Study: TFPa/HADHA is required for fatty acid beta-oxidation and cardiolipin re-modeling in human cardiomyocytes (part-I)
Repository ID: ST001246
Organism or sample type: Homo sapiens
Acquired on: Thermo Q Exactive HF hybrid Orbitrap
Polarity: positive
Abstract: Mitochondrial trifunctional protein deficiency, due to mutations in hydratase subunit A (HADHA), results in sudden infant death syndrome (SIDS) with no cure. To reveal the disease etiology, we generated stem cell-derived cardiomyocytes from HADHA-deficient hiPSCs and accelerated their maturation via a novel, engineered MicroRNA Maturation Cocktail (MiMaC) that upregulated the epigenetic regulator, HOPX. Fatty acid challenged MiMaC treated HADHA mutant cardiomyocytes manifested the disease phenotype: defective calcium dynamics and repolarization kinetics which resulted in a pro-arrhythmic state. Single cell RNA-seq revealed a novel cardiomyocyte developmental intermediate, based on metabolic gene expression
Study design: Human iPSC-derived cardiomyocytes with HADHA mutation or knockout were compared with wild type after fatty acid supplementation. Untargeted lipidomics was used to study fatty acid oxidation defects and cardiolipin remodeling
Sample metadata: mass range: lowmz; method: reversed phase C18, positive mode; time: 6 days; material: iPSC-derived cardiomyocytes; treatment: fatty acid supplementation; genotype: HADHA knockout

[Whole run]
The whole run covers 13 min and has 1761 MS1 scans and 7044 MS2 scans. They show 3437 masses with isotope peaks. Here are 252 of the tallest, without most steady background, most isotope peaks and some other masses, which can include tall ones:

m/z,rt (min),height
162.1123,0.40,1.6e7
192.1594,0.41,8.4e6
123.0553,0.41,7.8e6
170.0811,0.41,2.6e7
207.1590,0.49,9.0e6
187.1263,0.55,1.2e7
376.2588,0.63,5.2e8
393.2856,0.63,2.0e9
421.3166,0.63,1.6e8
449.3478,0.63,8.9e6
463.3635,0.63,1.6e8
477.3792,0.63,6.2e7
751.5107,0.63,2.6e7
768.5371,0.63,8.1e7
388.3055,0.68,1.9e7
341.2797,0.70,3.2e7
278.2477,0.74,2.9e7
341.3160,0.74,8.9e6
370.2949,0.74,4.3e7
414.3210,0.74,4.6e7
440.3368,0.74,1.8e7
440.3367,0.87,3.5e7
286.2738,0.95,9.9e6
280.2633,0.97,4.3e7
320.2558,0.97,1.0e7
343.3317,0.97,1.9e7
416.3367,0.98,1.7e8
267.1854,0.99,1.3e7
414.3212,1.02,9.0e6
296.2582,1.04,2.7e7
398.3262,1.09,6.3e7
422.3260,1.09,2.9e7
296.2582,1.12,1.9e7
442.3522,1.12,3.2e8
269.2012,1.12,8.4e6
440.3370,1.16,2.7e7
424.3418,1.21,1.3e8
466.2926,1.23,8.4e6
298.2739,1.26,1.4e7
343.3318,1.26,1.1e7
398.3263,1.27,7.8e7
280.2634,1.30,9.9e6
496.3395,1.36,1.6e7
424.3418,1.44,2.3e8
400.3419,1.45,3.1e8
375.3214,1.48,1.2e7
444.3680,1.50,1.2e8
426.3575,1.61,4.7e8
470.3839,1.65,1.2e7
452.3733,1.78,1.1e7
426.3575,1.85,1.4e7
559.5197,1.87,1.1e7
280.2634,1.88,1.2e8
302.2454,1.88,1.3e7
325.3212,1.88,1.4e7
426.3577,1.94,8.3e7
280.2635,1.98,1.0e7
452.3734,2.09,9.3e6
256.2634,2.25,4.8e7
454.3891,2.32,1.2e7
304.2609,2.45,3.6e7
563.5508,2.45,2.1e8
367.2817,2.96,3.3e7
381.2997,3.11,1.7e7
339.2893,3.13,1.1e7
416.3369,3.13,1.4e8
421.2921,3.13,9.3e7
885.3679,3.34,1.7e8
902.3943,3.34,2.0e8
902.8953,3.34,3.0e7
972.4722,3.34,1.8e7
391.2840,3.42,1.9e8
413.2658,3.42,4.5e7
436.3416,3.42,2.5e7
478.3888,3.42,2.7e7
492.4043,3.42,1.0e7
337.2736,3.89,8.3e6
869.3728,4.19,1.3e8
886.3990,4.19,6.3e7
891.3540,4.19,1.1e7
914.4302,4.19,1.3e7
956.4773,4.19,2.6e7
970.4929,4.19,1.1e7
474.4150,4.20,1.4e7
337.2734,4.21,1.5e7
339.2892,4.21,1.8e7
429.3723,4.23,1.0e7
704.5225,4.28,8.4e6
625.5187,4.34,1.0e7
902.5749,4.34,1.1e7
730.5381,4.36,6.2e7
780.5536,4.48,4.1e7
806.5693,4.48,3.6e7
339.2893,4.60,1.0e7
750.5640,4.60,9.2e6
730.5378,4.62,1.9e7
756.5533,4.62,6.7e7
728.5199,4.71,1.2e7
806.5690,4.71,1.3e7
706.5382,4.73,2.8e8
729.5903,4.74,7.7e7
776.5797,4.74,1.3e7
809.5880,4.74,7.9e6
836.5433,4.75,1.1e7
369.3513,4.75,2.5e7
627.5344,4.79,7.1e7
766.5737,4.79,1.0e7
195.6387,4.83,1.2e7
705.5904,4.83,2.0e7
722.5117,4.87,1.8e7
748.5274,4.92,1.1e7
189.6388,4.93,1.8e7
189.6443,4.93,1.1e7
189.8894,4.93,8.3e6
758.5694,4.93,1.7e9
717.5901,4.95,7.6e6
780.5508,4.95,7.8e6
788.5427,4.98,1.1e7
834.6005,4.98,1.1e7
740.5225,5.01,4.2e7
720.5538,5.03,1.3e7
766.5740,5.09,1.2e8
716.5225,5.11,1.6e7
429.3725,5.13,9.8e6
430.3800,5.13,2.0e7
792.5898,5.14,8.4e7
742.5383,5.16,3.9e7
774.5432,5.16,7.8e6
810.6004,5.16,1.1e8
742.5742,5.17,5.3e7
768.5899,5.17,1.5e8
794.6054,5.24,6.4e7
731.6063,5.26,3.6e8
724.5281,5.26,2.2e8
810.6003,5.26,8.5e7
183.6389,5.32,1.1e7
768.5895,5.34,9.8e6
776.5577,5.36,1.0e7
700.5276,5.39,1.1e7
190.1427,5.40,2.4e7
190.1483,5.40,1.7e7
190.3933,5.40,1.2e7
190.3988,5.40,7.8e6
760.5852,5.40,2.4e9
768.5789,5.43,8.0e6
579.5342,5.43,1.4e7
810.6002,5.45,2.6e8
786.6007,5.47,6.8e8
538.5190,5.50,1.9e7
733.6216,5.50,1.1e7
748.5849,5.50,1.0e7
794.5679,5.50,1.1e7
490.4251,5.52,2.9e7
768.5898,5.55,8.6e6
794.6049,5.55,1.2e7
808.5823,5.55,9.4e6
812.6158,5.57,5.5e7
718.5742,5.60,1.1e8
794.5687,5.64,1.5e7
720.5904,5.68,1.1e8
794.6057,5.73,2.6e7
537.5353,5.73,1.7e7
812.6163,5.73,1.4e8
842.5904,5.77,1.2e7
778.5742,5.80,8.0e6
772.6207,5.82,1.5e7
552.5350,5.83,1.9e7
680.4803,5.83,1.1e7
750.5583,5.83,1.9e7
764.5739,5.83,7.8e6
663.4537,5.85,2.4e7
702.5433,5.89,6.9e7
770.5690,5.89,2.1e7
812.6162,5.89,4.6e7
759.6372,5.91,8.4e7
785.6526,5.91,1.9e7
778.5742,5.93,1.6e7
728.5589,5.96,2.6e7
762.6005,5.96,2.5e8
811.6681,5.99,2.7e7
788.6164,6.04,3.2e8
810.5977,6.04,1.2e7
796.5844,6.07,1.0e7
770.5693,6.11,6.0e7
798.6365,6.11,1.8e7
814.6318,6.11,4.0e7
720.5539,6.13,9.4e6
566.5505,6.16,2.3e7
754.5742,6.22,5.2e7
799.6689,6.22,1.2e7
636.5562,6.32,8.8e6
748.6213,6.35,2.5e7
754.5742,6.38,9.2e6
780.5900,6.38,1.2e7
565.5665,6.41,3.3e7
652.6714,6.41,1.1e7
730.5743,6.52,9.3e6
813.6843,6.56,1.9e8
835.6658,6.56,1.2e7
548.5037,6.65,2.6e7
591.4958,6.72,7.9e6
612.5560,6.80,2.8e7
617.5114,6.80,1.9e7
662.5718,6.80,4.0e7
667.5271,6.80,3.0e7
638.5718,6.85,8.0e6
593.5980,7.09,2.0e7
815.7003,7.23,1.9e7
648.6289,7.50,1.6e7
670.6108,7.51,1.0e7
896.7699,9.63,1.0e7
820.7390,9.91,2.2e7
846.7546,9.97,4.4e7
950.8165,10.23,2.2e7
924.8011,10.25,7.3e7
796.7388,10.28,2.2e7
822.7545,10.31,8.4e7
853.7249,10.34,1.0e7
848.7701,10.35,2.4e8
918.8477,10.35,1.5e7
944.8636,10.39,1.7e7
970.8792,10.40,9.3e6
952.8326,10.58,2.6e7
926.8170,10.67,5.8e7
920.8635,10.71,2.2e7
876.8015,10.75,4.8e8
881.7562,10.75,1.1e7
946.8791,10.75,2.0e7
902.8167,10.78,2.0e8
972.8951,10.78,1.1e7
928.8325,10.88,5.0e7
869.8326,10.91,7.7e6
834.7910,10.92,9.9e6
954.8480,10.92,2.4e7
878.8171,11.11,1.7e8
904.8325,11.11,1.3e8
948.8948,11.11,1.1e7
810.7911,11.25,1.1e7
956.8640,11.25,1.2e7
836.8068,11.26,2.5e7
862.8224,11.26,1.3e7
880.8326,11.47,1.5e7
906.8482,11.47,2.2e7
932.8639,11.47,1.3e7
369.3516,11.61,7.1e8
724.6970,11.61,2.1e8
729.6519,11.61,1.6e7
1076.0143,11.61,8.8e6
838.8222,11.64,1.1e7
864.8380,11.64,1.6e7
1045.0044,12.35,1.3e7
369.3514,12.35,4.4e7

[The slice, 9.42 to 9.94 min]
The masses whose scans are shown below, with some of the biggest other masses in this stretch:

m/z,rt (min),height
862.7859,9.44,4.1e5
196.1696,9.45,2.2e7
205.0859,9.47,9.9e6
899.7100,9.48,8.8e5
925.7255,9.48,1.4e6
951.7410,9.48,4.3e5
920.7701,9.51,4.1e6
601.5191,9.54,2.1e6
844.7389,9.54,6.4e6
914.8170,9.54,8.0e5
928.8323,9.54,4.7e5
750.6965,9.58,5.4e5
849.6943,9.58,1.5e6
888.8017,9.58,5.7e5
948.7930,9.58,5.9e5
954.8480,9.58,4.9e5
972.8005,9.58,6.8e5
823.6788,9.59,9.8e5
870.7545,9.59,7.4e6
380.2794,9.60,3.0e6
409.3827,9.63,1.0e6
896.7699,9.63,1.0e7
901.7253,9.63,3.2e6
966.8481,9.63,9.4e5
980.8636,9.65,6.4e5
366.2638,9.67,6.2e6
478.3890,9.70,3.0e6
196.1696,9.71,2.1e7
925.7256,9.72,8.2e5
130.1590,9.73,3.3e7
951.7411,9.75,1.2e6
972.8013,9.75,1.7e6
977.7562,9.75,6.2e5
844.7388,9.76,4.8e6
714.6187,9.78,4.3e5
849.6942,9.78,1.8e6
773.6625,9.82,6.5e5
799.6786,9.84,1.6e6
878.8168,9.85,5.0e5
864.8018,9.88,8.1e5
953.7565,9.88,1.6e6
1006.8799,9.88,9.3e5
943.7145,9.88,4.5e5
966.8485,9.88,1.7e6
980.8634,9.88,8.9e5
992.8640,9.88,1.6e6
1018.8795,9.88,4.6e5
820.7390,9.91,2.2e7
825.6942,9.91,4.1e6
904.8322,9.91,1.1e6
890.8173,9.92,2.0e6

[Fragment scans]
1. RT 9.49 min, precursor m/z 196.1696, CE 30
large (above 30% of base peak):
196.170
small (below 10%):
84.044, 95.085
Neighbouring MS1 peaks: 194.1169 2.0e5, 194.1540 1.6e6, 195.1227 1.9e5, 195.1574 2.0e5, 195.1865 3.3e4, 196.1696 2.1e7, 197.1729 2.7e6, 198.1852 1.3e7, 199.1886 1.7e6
Composition C12H22NO+; not identified further. (p = 0.99).
Assigned peaks: 84.044 C4H6NO+; 95.085 C7H11+; 196.170 precursor

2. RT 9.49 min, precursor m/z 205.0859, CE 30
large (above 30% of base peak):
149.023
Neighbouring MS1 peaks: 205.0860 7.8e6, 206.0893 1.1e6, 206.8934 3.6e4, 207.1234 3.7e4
Composition C12H13O3+; not identified further. Possibly formed in the source. (p = 0.99).
Assigned peaks: 149.023 C8H5O3+ (loss of C4H8)

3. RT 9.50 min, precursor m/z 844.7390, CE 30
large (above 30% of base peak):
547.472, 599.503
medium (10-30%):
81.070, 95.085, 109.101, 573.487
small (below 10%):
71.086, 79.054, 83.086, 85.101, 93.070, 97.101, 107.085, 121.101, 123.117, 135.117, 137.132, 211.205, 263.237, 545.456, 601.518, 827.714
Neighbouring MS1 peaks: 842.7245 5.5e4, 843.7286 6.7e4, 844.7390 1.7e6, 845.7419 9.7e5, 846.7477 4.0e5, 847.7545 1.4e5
triacylglycerol; TG 50:4; C53H94O6; [M+NH4]+. Only the total of carbons and double bonds is known.
Assigned peaks: 71.086 C5H11+; 79.054 C6H7+; 81.070 C6H9+; 83.086 C6H11+; 85.101 C6H13+; 93.070 C7H9+; 95.085 C7H11+; 97.101 C7H13+; 107.085 C8H11+; 109.101 C8H13+; 121.101 C9H13+; 123.117 C9H15+; 135.117 C10H15+; 211.205 C14H27O+; 263.237 C18H31O+; 545.456 C35H61O4+; 547.472 C35H63O4+; 573.487 C37H65O4+; 599.503 C39H67O4+; 601.518 C39H69O4+; 827.714 C53H95O6+ (loss of NH3)

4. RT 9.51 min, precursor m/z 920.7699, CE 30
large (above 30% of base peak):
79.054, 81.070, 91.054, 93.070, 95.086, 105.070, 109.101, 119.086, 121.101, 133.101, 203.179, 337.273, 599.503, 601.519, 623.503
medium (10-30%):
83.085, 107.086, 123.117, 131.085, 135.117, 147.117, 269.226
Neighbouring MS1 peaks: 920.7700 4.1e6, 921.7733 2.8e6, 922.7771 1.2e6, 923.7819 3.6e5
triacylglycerol; TG 56:8; C59H98O6; [M+NH4]+. Only the total of carbons and double bonds is known.
Assigned peaks: 79.054 C6H7+; 81.070 C6H9+; 83.085 C6H11+; 91.054 C7H7+; 93.070 C7H9+; 95.086 C7H11+; 105.070 C8H9+; 107.086 C8H11+; 109.101 C8H13+; 119.086 C9H11+; 121.101 C9H13+; 123.117 C9H15+; 131.085 C10H11+; 133.101 C10H13+; 135.117 C10H15+; 147.117 C11H15+; 203.179 C15H23+; 269.226 C20H29+; 337.273 C21H37O3+; 599.503 C39H67O4+; 601.519 C39H69O4+; 623.503 C41H67O4+

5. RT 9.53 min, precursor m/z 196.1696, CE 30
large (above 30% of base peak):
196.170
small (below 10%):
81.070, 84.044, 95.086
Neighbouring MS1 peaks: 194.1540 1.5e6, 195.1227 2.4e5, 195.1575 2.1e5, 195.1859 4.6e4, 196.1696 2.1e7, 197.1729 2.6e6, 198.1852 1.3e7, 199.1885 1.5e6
Composition C12H22NO+; not identified further. (p = 1.00).
Assigned peaks: 81.070 C6H9+; 84.044 C4H6NO+; 95.086 C7H11+; 196.170 precursor

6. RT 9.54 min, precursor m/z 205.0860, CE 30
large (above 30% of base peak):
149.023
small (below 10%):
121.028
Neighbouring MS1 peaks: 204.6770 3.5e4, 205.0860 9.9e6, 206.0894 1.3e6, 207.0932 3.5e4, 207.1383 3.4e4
Composition C12H13O3+; not identified further. Possibly formed in the source. (p = 0.97).
Assigned peaks: 149.023 C8H5O3+ (loss of C4H8)

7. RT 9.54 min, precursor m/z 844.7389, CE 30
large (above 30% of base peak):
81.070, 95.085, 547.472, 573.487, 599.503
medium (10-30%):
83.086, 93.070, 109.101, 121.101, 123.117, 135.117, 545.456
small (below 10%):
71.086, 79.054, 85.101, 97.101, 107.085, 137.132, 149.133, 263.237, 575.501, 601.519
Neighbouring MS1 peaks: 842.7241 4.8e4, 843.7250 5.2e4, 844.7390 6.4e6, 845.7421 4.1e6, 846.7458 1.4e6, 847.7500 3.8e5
triacylglycerol; TG 50:4; C53H94O6; [M+NH4]+. Only the total of carbons and double bonds is known.
Assigned peaks: 71.086 C5H11+; 79.054 C6H7+; 81.070 C6H9+; 83.086 C6H11+; 85.101 C6H13+; 93.070 C7H9+; 95.085 C7H11+; 97.101 C7H13+; 107.085 C8H11+; 109.101 C8H13+; 121.101 C9H13+; 123.117 C9H15+; 135.117 C10H15+; 137.132 C10H17+; 149.133 C11H17+; 263.237 C18H31O+; 545.456 C35H61O4+; 547.472 C35H63O4+; 573.487 C37H65O4+; 599.503 C39H67O4+; 601.519 C39H69O4+

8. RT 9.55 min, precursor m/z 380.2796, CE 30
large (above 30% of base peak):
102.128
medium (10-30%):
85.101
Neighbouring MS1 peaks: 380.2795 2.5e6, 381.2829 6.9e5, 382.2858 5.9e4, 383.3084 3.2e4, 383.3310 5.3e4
Composition C22H38NO4+; not identified further. (p = 0.90).
Assigned peaks: 85.101 C6H13+; 102.128 C6H16N+

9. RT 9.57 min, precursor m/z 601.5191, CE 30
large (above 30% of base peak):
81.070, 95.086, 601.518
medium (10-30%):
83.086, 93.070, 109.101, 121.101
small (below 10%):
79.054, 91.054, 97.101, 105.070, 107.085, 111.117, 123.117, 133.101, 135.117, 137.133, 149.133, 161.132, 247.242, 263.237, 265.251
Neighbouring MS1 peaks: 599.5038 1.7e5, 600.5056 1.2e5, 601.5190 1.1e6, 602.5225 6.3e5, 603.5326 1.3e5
Appears at about the same time as scan 4, whose fragments include this mass, so it may be a piece formed before the scan. From this scan alone: Composition C39H69O4+; not identified further. (p = 1.00). Likely class: Glycerolipids.
Assigned peaks: 79.054 C6H7+; 81.070 C6H9+; 83.086 C6H11+; 91.054 C7H7+; 93.070 C7H9+; 95.086 C7H11+; 97.101 C7H13+; 105.070 C8H9+; 107.085 C8H11+; 109.101 C8H13+; 111.117 C8H15+; 121.101 C9H13+; 123.117 C9H15+; 133.101 C10H13+; 135.117 C10H15+; 137.133 C10H17+; 149.133 C11H17+; 161.132 C12H17+; 247.242 C18H31+; 263.237 C18H31O+; 601.518 precursor

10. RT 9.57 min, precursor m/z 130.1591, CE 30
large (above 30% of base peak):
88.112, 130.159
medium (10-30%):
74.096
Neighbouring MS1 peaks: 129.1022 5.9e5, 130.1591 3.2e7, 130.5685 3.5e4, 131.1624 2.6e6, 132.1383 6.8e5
Composition C8H20N+; not identified further. (p = 1.00). Likely class: Organonitrogen compounds.
Assigned peaks: 74.096 C4H12N+ (loss of C4H8); 88.112 C5H14N+ (loss of C3H6); 130.159 precursor

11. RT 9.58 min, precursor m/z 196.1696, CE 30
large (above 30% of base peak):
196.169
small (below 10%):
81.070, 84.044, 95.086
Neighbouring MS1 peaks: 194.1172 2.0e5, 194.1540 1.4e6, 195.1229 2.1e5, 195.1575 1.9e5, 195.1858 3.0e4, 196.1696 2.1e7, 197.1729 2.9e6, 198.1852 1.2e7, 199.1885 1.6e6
Composition C12H22NO+; not identified further. (p = 1.00).
Assigned peaks: 81.070 C6H9+; 84.044 C4H6NO+; 95.086 C7H11+; 196.169 precursor

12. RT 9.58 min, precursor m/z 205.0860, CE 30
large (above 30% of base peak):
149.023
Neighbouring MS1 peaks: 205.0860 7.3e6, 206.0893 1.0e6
Composition C12H13O3+; not identified further. Possibly formed in the source. (p = 1.00).
Assigned peaks: 149.023 C8H5O3+ (loss of C4H8)

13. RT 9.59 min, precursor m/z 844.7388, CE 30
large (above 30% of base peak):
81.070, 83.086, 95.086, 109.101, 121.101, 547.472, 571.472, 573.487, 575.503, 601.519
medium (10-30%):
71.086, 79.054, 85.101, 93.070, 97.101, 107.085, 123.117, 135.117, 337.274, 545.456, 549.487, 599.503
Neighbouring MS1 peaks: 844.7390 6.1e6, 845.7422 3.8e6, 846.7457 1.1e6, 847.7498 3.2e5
Lipid: TG 50:4 (C53H94O6, [M+NH4]+). Only the total of carbons and double bonds is known.
Assigned peaks: 71.086 C5H11+; 79.054 C6H7+; 81.070 C6H9+; 83.086 C6H11+; 85.101 C6H13+; 93.070 C7H9+; 95.086 C7H11+; 97.101 C7H13+; 107.085 C8H11+; 109.101 C8H13+; 121.101 C9H13+; 123.117 C9H15+; 135.117 C10H15+; 337.274 C21H37O3+; 545.456 C35H61O4+; 547.472 C35H63O4+; 549.487 C35H65O4+; 571.472 C37H63O4+; 573.487 C37H65O4+; 575.503 C37H67O4+; 599.503 C39H67O4+; 601.519 C39H69O4+

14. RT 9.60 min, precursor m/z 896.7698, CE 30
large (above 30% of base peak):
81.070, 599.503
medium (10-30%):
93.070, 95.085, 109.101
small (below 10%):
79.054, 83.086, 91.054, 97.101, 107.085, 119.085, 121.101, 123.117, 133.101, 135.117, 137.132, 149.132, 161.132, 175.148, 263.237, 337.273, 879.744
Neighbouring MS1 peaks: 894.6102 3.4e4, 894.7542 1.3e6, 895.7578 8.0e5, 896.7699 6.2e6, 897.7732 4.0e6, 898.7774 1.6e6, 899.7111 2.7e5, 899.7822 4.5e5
Lipid: TG 54:6 (C57H98O6, [M+NH4]+).
Assigned peaks: 79.054 C6H7+; 81.070 C6H9+; 83.086 C6H11+; 91.054 C7H7+; 93.070 C7H9+; 95.085 C7H11+; 97.101 C7H13+; 107.085 C8H11+; 109.101 C8H13+; 119.085 C9H11+; 121.101 C9H13+; 123.117 C9H15+; 133.101 C10H13+; 135.117 C10H15+; 149.132 C11H17+; 161.132 C12H17+; 175.148 C13H19+; 263.237 C18H31O+; 599.503 C39H67O4+; 879.744 C57H99O6+ (loss of NH3)

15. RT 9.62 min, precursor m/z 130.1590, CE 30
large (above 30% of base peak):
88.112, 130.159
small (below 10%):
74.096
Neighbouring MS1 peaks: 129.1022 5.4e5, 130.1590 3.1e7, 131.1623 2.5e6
Composition C8H20N+; not identified further. (p = 1.00). Likely class: Organonitrogen compounds.
Assigned peaks: 74.096 C4H12N+ (loss of C4H8); 88.112 C5H14N+ (loss of C3H6); 130.159 precursor

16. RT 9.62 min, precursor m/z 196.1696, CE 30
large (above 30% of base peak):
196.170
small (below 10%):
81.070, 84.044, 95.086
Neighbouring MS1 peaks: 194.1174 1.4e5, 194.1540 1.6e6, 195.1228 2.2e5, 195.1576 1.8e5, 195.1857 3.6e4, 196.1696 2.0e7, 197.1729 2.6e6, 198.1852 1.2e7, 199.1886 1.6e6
Composition C12H22NO+; not identified further. (p = 1.00).
Assigned peaks: 81.070 C6H9+; 84.044 C4H6NO+; 95.086 C7H11+; 196.170 precursor

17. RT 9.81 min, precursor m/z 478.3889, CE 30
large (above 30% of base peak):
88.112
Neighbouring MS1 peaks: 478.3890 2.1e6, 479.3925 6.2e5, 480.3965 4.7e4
Best ion formula, uncertain: C29H52NO4+. (p = 0.81).
Assigned peaks: 88.112 C5H14N+

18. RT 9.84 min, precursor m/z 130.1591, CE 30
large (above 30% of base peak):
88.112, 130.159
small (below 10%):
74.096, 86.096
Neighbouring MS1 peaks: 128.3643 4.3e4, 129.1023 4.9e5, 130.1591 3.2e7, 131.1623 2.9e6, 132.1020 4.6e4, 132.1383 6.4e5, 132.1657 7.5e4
Composition C8H20N+; not identified further. (p = 1.00).
Assigned peaks: 74.096 C4H12N+ (loss of C4H8); 88.112 C5H14N+ (loss of C3H6); 130.159 precursor

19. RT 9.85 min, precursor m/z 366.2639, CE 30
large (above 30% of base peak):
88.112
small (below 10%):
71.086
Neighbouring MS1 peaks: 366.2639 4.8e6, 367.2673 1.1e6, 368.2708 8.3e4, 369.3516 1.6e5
Best ion formula, uncertain: C21H36NO4+. (p = 0.90).
Assigned peaks: 71.086 C5H11+; 88.112 C5H14N+

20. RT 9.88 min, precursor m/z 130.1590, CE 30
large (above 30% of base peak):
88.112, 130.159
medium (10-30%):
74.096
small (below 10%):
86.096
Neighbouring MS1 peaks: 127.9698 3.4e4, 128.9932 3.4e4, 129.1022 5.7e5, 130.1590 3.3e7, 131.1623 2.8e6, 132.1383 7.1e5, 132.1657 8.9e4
Composition C8H20N+; not identified further. (p = 1.00). Likely class: Organonitrogen compounds.
Assigned peaks: 74.096 C4H12N+ (loss of C4H8); 88.112 C5H14N+ (loss of C3H6); 130.159 precursor

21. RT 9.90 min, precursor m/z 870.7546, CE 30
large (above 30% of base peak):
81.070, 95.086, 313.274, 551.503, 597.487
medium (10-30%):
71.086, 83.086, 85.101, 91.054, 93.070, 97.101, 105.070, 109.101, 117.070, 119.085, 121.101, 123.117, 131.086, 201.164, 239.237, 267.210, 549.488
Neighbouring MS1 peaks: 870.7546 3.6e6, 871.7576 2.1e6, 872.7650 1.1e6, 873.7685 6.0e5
[M+NH4]+ of TG 52:5, C55H96O6 (rule-based lipid annotation). Sum composition; the individual chains are not resolved.
Assigned peaks: 71.086 C5H11+; 81.070 C6H9+; 83.086 C6H11+; 85.101 C6H13+; 91.054 C7H7+; 93.070 C7H9+; 95.086 C7H11+; 97.101 C7H13+; 105.070 C8H9+; 109.101 C8H13+; 117.070 C9H9+; 119.085 C9H11+; 121.101 C9H13+; 123.117 C9H15+; 131.086 C10H11+; 201.164 C15H21+; 239.237 C16H31O+; 267.210 C20H27+; 313.274 C19H37O3+; 549.488 C35H65O4+; 551.503 C35H67O4+; 597.487 C39H65O4+

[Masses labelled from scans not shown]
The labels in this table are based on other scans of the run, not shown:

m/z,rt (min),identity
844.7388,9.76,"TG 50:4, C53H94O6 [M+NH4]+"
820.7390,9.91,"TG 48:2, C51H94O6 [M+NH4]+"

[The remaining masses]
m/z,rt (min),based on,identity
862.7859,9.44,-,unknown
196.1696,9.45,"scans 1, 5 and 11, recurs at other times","C12H22NO+ (perhaps background, or a peak's tail)"
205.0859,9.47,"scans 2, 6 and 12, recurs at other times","C12H13O3+ (perhaps background, or a peak's tail)"
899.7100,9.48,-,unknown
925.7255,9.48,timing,probably [M+Na]+ of the molecule that gives 920.7701 (TG 56:8)
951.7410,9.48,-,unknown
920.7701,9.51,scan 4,"TG 56:8, C59H98O6 [M+NH4]+"
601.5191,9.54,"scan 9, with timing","C39H69O4+, probably an in-source fragment of the molecule that gives 920.7701 (TG 56:8)"
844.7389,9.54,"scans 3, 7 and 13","TG 50:4, C53H94O6 [M+NH4]+"
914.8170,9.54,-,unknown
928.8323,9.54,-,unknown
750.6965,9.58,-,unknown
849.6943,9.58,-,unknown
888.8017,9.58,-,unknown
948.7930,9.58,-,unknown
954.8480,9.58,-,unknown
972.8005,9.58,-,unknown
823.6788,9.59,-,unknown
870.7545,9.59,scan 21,"TG 52:5, C55H96O6 [M+NH4]+"
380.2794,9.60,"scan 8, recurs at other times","C22H38NO4+ (perhaps background, or a peak's tail)"
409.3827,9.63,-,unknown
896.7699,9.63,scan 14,"TG 54:6, C57H98O6 [M+NH4]+"
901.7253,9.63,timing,probably [M+Na]+ of the molecule that gives 896.7699 (TG 54:6)
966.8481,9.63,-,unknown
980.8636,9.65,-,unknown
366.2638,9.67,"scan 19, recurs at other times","tentatively C21H36NO4+ (perhaps background, or a peak's tail)"
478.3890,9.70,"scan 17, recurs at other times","tentatively C29H52NO4+ (perhaps background, or a peak's tail)"
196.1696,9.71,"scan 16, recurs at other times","C12H22NO+ (perhaps background, or a peak's tail)"
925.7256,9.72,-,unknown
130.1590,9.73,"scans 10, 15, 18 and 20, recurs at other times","C8H20N+ (perhaps background, or a peak's tail)"
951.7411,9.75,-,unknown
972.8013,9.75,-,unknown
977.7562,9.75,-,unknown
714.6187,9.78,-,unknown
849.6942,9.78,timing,probably [M+Na]+ of the molecule that gives 844.7388 (TG 50:4)
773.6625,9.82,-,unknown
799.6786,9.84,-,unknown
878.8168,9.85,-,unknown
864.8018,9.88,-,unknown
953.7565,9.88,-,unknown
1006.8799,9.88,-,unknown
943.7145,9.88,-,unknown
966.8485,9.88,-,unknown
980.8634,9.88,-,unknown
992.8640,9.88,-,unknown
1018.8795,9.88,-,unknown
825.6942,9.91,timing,probably [M+Na]+ of the molecule that gives 820.7390 (TG 48:2)
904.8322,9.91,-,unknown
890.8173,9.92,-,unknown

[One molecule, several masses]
- At 9.51 min, 3 masses probably come from one molecule, TG 56:8 (C59H98O6): 920.7701 [M+NH4]+, 925.7255 [M+Na]+ and 601.5191 fragment.
- At 9.63 min, 2 masses probably come from one molecule, TG 54:6 (C57H98O6): 896.7699 [M+NH4]+ and 901.7253 [M+Na]+.
- At 9.76 min, 2 masses probably come from one molecule, TG 50:4 (C53H94O6): 844.7388 [M+NH4]+ and 849.6942 [M+Na]+.
- At 9.91 min, 2 masses probably come from one molecule, TG 48:2 (C51H94O6): 820.7390 [M+NH4]+ and 825.6942 [M+Na]+.